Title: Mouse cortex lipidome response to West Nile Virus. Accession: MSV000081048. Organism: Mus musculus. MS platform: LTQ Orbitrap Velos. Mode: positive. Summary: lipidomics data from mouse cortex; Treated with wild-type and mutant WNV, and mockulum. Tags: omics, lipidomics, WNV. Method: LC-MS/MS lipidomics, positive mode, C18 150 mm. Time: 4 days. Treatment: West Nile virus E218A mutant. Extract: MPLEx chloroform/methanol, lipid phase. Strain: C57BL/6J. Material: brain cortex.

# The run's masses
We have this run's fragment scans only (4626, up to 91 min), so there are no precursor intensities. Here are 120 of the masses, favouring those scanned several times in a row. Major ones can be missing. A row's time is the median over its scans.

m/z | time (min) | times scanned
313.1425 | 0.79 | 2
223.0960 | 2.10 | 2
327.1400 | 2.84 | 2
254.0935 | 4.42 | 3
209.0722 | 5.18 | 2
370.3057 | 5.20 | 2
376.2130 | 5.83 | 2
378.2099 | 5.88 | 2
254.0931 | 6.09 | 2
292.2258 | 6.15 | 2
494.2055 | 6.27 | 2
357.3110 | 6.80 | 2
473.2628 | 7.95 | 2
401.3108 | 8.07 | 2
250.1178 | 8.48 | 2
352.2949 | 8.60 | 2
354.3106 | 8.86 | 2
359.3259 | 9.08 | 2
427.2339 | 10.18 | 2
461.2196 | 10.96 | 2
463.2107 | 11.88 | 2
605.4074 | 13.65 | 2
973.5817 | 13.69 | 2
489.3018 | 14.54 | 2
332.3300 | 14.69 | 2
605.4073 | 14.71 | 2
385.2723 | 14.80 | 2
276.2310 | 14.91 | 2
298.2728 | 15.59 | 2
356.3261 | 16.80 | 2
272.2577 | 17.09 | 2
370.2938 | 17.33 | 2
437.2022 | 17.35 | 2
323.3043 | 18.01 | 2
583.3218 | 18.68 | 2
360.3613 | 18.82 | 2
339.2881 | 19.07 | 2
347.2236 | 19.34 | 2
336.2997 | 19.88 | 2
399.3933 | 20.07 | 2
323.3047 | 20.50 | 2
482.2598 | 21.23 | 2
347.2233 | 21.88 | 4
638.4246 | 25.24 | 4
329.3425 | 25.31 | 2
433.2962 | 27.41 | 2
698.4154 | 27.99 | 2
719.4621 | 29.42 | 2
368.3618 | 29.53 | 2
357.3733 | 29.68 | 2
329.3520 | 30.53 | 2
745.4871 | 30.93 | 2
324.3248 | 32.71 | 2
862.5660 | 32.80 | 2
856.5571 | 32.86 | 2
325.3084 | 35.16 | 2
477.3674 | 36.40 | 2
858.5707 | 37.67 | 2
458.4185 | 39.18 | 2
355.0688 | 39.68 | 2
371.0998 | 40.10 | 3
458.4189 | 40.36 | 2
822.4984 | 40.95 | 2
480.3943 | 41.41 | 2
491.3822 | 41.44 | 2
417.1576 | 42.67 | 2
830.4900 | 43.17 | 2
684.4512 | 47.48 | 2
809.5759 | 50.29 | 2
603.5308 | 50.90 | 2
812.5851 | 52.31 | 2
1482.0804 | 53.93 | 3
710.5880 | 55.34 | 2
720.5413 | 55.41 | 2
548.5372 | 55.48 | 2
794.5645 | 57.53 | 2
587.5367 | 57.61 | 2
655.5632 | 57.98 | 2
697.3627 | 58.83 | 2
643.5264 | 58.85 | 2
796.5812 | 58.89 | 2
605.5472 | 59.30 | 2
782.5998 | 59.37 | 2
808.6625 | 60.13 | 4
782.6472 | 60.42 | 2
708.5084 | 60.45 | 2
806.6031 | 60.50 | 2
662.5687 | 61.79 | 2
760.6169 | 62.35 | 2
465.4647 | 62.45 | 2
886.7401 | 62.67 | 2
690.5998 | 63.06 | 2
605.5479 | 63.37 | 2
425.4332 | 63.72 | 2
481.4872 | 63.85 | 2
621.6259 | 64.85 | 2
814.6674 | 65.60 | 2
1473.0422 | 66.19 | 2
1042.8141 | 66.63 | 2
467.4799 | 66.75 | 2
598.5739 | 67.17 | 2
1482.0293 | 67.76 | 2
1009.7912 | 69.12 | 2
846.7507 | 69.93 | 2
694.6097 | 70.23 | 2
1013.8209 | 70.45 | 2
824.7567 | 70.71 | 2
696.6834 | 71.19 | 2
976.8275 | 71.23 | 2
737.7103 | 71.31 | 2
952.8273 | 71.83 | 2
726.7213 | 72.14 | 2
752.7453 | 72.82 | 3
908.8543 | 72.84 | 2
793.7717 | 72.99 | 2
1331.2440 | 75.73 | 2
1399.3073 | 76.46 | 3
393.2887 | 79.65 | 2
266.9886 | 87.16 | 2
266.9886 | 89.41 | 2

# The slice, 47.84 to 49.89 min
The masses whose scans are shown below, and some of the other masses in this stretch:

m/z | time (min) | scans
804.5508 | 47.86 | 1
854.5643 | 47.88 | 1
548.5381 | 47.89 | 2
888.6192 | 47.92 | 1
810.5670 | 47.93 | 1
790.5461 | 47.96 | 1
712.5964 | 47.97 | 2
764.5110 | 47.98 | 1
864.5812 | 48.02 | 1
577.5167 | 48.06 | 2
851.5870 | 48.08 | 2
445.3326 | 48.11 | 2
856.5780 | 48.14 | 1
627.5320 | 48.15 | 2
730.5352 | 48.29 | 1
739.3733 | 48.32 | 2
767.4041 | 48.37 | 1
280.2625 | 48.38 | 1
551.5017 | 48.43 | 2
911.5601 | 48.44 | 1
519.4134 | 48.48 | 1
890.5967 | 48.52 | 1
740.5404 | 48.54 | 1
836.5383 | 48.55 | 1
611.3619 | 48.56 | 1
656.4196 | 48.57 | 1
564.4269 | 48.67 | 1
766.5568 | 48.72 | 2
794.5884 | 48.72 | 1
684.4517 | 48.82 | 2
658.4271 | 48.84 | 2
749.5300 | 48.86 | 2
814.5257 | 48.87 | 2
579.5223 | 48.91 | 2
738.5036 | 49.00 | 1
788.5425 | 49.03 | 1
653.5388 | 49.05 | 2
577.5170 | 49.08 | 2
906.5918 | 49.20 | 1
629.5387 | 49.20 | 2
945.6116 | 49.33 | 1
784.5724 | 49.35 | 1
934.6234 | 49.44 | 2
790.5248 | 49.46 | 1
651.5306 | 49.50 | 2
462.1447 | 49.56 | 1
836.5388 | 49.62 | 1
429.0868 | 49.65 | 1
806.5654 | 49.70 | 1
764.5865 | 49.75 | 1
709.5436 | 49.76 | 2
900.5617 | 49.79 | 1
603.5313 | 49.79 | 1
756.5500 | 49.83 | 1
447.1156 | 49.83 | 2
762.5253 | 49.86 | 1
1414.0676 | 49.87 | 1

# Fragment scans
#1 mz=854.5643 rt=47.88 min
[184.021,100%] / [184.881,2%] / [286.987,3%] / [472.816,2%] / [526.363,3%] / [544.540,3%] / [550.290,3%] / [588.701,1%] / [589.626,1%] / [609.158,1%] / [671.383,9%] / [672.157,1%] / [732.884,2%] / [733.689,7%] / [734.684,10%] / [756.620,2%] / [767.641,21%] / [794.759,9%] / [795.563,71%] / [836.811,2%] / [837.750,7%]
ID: Tentative composition C50H81NO8P+. This scan alone may not settle the call.

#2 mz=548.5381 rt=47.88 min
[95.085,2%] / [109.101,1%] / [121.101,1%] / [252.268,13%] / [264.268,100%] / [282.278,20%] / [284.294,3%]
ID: Composition C36H70NO2+; not identified further. Confidence 1.00.
Annotated peaks: 282.278 C18H36NO+; 264.268 C18H34N+; 252.268 C17H34N+

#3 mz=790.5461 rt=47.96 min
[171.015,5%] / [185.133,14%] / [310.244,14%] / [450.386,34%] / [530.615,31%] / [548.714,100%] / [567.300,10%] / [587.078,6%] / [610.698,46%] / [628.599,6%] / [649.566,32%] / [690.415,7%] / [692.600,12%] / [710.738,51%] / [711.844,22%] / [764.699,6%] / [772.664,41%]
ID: Tentative composition C42H80NO10S+. This scan alone may not settle the call. Much of the strong signal is not assigned to this ion.

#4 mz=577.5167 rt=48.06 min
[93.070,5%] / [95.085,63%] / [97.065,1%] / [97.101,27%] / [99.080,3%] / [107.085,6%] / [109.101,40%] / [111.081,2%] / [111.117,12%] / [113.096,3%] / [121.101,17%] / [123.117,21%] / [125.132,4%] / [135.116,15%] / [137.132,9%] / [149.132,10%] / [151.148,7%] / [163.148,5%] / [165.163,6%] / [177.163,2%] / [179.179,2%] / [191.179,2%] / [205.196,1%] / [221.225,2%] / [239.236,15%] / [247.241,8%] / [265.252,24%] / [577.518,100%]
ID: Composition C37H69O4+; not identified further. Confidence 1.00.
Annotated peaks: 577.518 C37H69O4+ (precursor); 265.252 C18H33O+; 247.241 C18H31+; 239.236 C16H31O+; 165.163 C12H21+; 163.148 C12H19+; 151.148 C11H19+; 149.132 C11H17+; 137.132 C10H17+; 135.116 C10H15+; 125.132 C9H17+; 123.117 C9H15+; 121.101 C9H13+; 113.096 C7H13O+; 111.117 C8H15+; 109.101 C8H13+; 107.085 C8H11+; 99.080 C6H11O+; 97.101 C7H13+; 95.085 C7H11+; 93.070 C7H9+

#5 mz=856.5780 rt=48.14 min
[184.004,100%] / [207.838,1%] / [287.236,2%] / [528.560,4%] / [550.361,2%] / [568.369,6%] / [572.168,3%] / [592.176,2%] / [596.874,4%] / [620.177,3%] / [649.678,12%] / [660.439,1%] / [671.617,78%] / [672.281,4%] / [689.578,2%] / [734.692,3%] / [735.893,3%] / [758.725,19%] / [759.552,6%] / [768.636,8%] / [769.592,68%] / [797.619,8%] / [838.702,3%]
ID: Composition C50H83NO8P+; not identified further. This scan alone may not settle the call.

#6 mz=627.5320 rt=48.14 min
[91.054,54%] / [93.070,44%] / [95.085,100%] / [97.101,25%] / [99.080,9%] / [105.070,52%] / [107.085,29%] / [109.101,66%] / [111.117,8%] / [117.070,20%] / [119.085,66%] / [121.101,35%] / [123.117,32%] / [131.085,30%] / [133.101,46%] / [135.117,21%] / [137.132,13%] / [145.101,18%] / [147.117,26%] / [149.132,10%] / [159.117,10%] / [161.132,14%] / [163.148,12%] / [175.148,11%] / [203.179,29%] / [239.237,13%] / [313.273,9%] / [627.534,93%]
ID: Ion C41H71O4+, likely [M+H-H2O]+ of C41H72O5; structure open. Confidence 0.96. Likely class: Glycerolipids.
Annotated peaks: 627.534 C41H71O4+ (precursor); 313.273 C19H37O3+; 239.237 C16H31O+; 203.179 C15H23+; 175.148 C13H19+; 163.148 C12H19+; 161.132 C12H17+; 159.117 C12H15+; 149.132 C11H17+; 147.117 C11H15+; 145.101 C11H13+; 137.132 C10H17+; 135.117 C10H15+; 133.101 C10H13+; 131.085 C10H11+; 123.117 C9H15+; 121.101 C9H13+; 119.085 C9H11+; 117.070 C9H9+; 111.117 C8H15+; 109.101 C8H13+; 107.085 C8H11+; 105.070 C8H9+; 99.080 C6H11O+; 97.101 C7H13+; 95.085 C7H11+; 93.070 C7H9+; 91.054 C7H7+

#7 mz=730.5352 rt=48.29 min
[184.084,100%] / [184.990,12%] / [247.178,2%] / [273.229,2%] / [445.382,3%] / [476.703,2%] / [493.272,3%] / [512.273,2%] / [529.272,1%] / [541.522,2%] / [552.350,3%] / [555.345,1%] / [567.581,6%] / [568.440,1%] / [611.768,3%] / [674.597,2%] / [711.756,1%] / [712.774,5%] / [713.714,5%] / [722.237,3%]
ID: Tentative composition C40H77NO8P+. This scan alone may not settle the call.

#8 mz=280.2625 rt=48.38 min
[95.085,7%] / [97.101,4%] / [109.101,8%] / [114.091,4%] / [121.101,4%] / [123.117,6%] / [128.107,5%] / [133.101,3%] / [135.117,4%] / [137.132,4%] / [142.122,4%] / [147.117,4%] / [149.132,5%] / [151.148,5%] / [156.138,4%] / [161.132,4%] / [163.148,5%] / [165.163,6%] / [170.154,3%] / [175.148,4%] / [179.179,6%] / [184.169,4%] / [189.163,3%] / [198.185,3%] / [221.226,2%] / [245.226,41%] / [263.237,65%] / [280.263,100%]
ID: Composition C18H34NO+; not identified further. Confidence 1.00.
Annotated peaks: 280.263 C18H34NO+ (precursor); 263.237 C18H31O+ (loss of NH3); 245.226 C18H29+ (loss of H2O + NH3); 198.185 C12H24NO+ (loss of C6H10); 184.169 C11H22NO+ (loss of C7H12); 179.179 C13H23+; 170.154 C10H20NO+; 165.163 C12H21+; 163.148 C12H19+; 156.138 C9H18NO+; 151.148 C11H19+; 149.132 C11H17+; 147.117 C11H15+; 142.122 C8H16NO+; 137.132 C10H17+; 135.117 C10H15+; 133.101 C10H13+; 128.107 C7H14NO+; 123.117 C9H15+; 121.101 C9H13+; 114.091 C6H12NO+; 109.101 C8H13+; 97.101 C7H13+; 95.085 C7H11+

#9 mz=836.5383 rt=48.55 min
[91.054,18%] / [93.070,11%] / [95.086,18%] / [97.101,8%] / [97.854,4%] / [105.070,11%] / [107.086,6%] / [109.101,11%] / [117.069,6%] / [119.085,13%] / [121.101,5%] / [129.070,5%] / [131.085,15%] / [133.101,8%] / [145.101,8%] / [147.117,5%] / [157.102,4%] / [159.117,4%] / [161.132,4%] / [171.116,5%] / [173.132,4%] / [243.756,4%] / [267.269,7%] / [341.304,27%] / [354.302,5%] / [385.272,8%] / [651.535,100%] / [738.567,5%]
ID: [M+H]+ of PS 40:6, C46H78NO10P (rule-based lipid annotation).
Annotated peaks: 738.567 C46H76NO6+ (loss of H3PO4); 651.535 C43H71O4+; 341.304 C21H41O3+; 171.116 C13H15+; 161.132 C12H17+; 159.117 C12H15+; 157.102 C12H13+; 147.117 C11H15+; 145.101 C11H13+; 133.101 C10H13+; 131.085 C10H11+; 129.070 C10H9+; 121.101 C9H13+; 119.085 C9H11+; 117.069 C9H9+; 109.101 C8H13+; 107.086 C8H11+; 105.070 C8H9+; 97.101 C7H13+; 95.086 C7H11+; 93.070 C7H9+; 91.054 C7H7+

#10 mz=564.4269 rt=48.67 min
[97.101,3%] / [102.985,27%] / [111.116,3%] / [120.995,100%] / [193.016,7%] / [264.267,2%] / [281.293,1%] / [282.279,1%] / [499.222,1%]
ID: Ion C30H62NO6S+, likely [M+NH4]+ of C30H58O6S; structure open. Confidence 0.83.
Possible structures for C30H58O6S [M+NH4]+ (probability): Propanoic acid, 3,3'-sulfonylbis-, didodecyl ester, CCCCCCCCCCCCOC(=O)CCS(=O)(=O)CCC(=O)OCCCCCCCCCCCC, p=0.46; other, p=0.54
Annotated peaks: 193.016 C6H9O5S+; 120.995 C3H5O3S+; 102.985 C3H3O2S+

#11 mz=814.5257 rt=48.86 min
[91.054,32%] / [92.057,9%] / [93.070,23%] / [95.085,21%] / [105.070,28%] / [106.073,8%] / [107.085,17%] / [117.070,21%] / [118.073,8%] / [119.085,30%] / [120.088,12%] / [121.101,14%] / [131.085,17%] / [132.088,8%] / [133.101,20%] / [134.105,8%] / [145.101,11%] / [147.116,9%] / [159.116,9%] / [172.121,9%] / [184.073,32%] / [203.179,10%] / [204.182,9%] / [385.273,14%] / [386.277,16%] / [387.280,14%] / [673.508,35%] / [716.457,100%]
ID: Tentative composition C47H75NO8P+. What was isolated is the M+2 isotope of that ion. Confidence 0.86.

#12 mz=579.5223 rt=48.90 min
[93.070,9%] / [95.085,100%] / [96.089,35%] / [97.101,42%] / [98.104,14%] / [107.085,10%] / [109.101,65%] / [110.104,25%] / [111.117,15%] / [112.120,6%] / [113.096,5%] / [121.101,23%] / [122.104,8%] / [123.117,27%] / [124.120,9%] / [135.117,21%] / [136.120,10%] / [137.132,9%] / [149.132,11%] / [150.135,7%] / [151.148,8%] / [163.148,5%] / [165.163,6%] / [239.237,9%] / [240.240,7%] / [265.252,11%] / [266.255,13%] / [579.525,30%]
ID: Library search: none. Formula: undetermined. Fragments with one fitting formula: 165.163 C12H21+, 163.148 C12H19+, 151.148 C11H19+, 149.132 C11H17+, 137.132 C10H17+, 135.117 C10H15+, 123.117 C9H15+, 121.101 C9H13+, 111.117 C8H15+, 109.101 C8H13+, 107.085 C8H11+, 97.101 C7H13+, 95.085 C7H11+, 93.070 C7H9+.

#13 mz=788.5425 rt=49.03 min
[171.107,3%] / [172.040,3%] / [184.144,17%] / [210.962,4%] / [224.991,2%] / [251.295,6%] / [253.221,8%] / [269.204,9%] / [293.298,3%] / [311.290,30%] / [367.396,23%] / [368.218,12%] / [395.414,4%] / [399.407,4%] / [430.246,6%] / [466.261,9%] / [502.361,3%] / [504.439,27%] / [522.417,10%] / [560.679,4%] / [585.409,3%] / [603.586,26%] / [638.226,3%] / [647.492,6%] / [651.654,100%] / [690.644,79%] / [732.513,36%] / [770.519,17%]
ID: Tentative composition C42H79NO10P+. This scan alone may not settle the call. Much of the strong signal is not assigned to this ion.

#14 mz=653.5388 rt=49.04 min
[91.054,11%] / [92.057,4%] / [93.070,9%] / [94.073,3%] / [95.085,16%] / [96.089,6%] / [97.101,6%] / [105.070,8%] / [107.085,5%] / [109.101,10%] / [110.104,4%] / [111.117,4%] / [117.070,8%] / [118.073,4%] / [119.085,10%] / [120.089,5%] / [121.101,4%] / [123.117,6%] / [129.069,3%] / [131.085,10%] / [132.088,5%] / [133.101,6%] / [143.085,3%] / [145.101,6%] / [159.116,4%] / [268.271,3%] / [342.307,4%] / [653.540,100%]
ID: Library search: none. Formula: undetermined. Fragments with one fitting formula: 159.116 C12H15+, 145.101 C11H13+, 143.085 C11H11+, 133.101 C10H13+, 131.085 C10H11+, 129.069 C10H9+, 123.117 C9H15+, 121.101 C9H13+, 119.085 C9H11+, 117.070 C9H9+, 111.117 C8H15+, 109.101 C8H13+, 107.085 C8H11+, 105.070 C8H9+, 97.101 C7H13+, 95.085 C7H11+, 93.070 C7H9+, 91.054 C7H7+. Commonly read as 91.054 (benzyl or tropylium), though other structures fit.

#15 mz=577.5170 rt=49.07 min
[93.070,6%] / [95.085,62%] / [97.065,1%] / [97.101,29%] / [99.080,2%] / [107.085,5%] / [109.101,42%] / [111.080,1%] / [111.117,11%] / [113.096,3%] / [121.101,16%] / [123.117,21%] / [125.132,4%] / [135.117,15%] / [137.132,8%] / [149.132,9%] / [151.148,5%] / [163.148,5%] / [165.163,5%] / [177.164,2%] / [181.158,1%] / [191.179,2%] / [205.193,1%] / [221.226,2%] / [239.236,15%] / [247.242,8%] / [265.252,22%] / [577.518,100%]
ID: Composition C37H69O4+; not identified further. Confidence 1.00.
Annotated peaks: 577.518 C37H69O4+ (precursor); 265.252 C18H33O+; 247.242 C18H31+; 239.236 C16H31O+; 165.163 C12H21+; 163.148 C12H19+; 151.148 C11H19+; 149.132 C11H17+; 137.132 C10H17+; 135.117 C10H15+; 125.132 C9H17+; 123.117 C9H15+; 121.101 C9H13+; 113.096 C7H13O+; 111.117 C8H15+; 109.101 C8H13+; 107.085 C8H11+; 97.101 C7H13+; 95.085 C7H11+; 93.070 C7H9+

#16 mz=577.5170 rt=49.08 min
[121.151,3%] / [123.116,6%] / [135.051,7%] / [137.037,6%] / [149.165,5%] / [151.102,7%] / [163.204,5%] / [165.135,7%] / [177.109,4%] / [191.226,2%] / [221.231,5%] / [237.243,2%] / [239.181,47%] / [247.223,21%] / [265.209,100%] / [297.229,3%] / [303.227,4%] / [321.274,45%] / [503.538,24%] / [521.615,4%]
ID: Composition C37H69O4+; not identified further. This scan alone may not settle the call.

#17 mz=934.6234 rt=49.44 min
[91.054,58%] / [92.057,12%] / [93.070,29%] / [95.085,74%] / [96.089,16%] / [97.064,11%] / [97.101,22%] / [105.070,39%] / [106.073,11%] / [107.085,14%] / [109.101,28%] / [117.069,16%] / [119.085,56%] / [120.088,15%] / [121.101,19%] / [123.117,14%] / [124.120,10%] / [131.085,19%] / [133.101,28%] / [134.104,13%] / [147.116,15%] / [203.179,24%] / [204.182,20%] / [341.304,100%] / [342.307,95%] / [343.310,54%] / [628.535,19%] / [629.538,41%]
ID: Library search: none. Formula: undetermined. Fragments with one fitting formula: 147.116 C11H15+, 133.101 C10H13+, 131.085 C10H11+, 123.117 C9H15+, 121.101 C9H13+, 119.085 C9H11+, 117.069 C9H9+, 109.101 C8H13+, 107.085 C8H11+, 105.070 C8H9+, 97.101 C7H13+, 95.085 C7H11+, 93.070 C7H9+, 91.054 C7H7+. Commonly read as 91.054 (benzyl or tropylium), though other structures fit.

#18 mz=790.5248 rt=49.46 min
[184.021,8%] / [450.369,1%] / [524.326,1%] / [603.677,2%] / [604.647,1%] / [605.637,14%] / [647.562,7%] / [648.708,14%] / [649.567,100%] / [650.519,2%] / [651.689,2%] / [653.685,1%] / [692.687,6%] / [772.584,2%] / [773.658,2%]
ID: Tentative composition C45H75NO8P+. What was isolated is the M+2 isotope of that ion.

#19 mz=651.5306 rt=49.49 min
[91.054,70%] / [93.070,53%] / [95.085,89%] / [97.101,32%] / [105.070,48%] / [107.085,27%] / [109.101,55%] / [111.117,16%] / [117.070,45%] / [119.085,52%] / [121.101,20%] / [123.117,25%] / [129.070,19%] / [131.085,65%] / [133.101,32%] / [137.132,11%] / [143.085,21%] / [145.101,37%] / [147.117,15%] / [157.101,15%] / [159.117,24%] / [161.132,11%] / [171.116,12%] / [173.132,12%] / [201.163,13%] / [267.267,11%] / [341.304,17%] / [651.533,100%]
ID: Ion C43H71O4+, likely [M+H-H2O]+ of C43H72O5; structure open. Confidence 0.95. Likely class: Glycerolipids.
Annotated peaks: 651.533 C43H71O4+ (precursor); 341.304 C21H41O3+; 267.267 C18H35O+; 201.163 C15H21+; 173.132 C13H17+; 171.116 C13H15+; 161.132 C12H17+; 159.117 C12H15+; 157.101 C12H13+; 147.117 C11H15+; 145.101 C11H13+; 143.085 C11H11+; 137.132 C10H17+; 133.101 C10H13+; 131.085 C10H11+; 129.070 C10H9+; 123.117 C9H15+; 121.101 C9H13+; 119.085 C9H11+; 117.070 C9H9+; 111.117 C8H15+; 109.101 C8H13+; 107.085 C8H11+; 105.070 C8H9+; 97.101 C7H13+; 95.085 C7H11+; 93.070 C7H9+; 91.054 C7H7+

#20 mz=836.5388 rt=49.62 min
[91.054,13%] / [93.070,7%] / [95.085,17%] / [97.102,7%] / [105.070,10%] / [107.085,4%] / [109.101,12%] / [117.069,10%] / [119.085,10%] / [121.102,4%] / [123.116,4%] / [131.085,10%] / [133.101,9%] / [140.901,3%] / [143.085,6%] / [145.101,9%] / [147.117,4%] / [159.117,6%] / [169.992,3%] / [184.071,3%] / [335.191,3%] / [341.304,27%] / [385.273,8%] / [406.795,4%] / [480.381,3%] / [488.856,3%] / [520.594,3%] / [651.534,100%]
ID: [M+H]+ of PS 40:6, C46H78NO10P (rule-based lipid annotation).
Annotated peaks: 385.273 C25H37O3+; 341.304 C21H41O3+; 159.117 C12H15+; 145.101 C11H13+; 143.085 C11H11+; 133.101 C10H13+; 131.085 C10H11+; 121.102 C9H13+; 119.085 C9H11+; 117.069 C9H9+; 109.101 C8H13+; 107.085 C8H11+; 105.070 C8H9+; 97.102 C7H13+; 95.085 C7H11+; 93.070 C7H9+; 91.054 C7H7+

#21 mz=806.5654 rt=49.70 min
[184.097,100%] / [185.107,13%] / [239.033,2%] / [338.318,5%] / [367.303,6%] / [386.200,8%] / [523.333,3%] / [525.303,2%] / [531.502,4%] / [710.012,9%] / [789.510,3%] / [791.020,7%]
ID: Tentatively the lipid PC 38:6 (C46H80NO8P, [M+H]+). This scan alone may not settle the call. Confidence 0.68.
Annotated peaks: 184.097 C9H14NO3+

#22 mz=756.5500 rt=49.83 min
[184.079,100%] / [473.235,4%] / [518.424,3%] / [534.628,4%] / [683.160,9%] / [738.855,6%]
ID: Tentative composition C42H79NO8P+. This scan alone may not settle the call. Much of the strong signal is not assigned to this ion.

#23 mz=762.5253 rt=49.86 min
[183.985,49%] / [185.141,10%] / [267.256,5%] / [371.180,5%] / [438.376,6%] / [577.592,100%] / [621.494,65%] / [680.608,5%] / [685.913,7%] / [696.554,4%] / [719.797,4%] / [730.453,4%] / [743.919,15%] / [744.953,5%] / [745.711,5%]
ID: Likely the lipid PS 34:1 (C40H76NO10P, [M+H]+).

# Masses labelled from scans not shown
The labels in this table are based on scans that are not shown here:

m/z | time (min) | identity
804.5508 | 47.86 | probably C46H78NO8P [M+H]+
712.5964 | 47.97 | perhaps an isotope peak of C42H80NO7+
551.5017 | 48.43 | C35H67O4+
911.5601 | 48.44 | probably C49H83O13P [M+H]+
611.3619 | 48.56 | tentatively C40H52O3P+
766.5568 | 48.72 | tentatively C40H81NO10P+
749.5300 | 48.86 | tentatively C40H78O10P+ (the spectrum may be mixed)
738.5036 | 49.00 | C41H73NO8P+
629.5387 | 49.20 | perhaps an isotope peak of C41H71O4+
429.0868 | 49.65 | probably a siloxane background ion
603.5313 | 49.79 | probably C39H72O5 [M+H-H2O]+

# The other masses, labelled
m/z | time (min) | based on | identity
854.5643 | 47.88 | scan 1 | tentatively C50H81NO8P+
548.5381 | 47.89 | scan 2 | C36H70NO2+
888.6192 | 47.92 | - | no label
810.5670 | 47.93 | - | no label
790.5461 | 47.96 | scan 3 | tentatively C42H80NO10S+ (the spectrum may be mixed)
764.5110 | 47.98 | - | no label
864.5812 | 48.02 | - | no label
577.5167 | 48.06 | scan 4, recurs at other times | C37H69O4+ (perhaps background, or a peak's tail)
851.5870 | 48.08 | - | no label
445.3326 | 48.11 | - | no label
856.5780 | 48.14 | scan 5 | probably C50H83NO8P+
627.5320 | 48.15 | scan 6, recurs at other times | probably C41H72O5 [M+H-H2O]+ (perhaps background, or a peak's tail)
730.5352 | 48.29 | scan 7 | tentatively C40H77NO8P+
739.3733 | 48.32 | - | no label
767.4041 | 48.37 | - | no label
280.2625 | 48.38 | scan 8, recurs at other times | C18H34NO+ (perhaps background, or a peak's tail)
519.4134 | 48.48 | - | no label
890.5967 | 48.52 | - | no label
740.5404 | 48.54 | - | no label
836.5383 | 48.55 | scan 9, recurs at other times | PS 40:6, C46H78NO10P [M+H]+ (perhaps background, or a peak's tail)
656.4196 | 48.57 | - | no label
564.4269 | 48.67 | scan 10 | probably C30H58O6S [M+NH4]+
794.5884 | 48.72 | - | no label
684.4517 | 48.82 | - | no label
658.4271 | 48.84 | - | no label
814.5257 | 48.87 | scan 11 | perhaps an isotope peak of C47H75NO8P+
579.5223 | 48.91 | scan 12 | no label
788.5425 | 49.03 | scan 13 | tentatively C42H79NO10P+ (the spectrum may be mixed)
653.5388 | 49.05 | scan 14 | no label
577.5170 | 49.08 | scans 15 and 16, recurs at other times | C37H69O4+ (perhaps background, or a peak's tail)
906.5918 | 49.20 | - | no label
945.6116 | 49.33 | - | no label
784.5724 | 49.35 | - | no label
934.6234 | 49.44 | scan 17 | no label
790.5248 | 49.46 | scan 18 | perhaps an isotope peak of C45H75NO8P+
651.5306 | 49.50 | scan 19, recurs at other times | probably C43H72O5 [M+H-H2O]+ (perhaps background, or a peak's tail)
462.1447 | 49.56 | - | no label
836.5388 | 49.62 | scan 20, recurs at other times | PS 40:6, C46H78NO10P [M+H]+ (perhaps background, or a peak's tail)
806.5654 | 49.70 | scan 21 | tentatively PC 38:6, C46H80NO8P [M+H]+
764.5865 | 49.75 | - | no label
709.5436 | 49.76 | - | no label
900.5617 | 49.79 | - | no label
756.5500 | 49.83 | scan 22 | tentatively C42H79NO8P+ (the spectrum may be mixed)
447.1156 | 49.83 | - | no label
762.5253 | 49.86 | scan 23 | likely PS 34:1, C40H76NO10P [M+H]+
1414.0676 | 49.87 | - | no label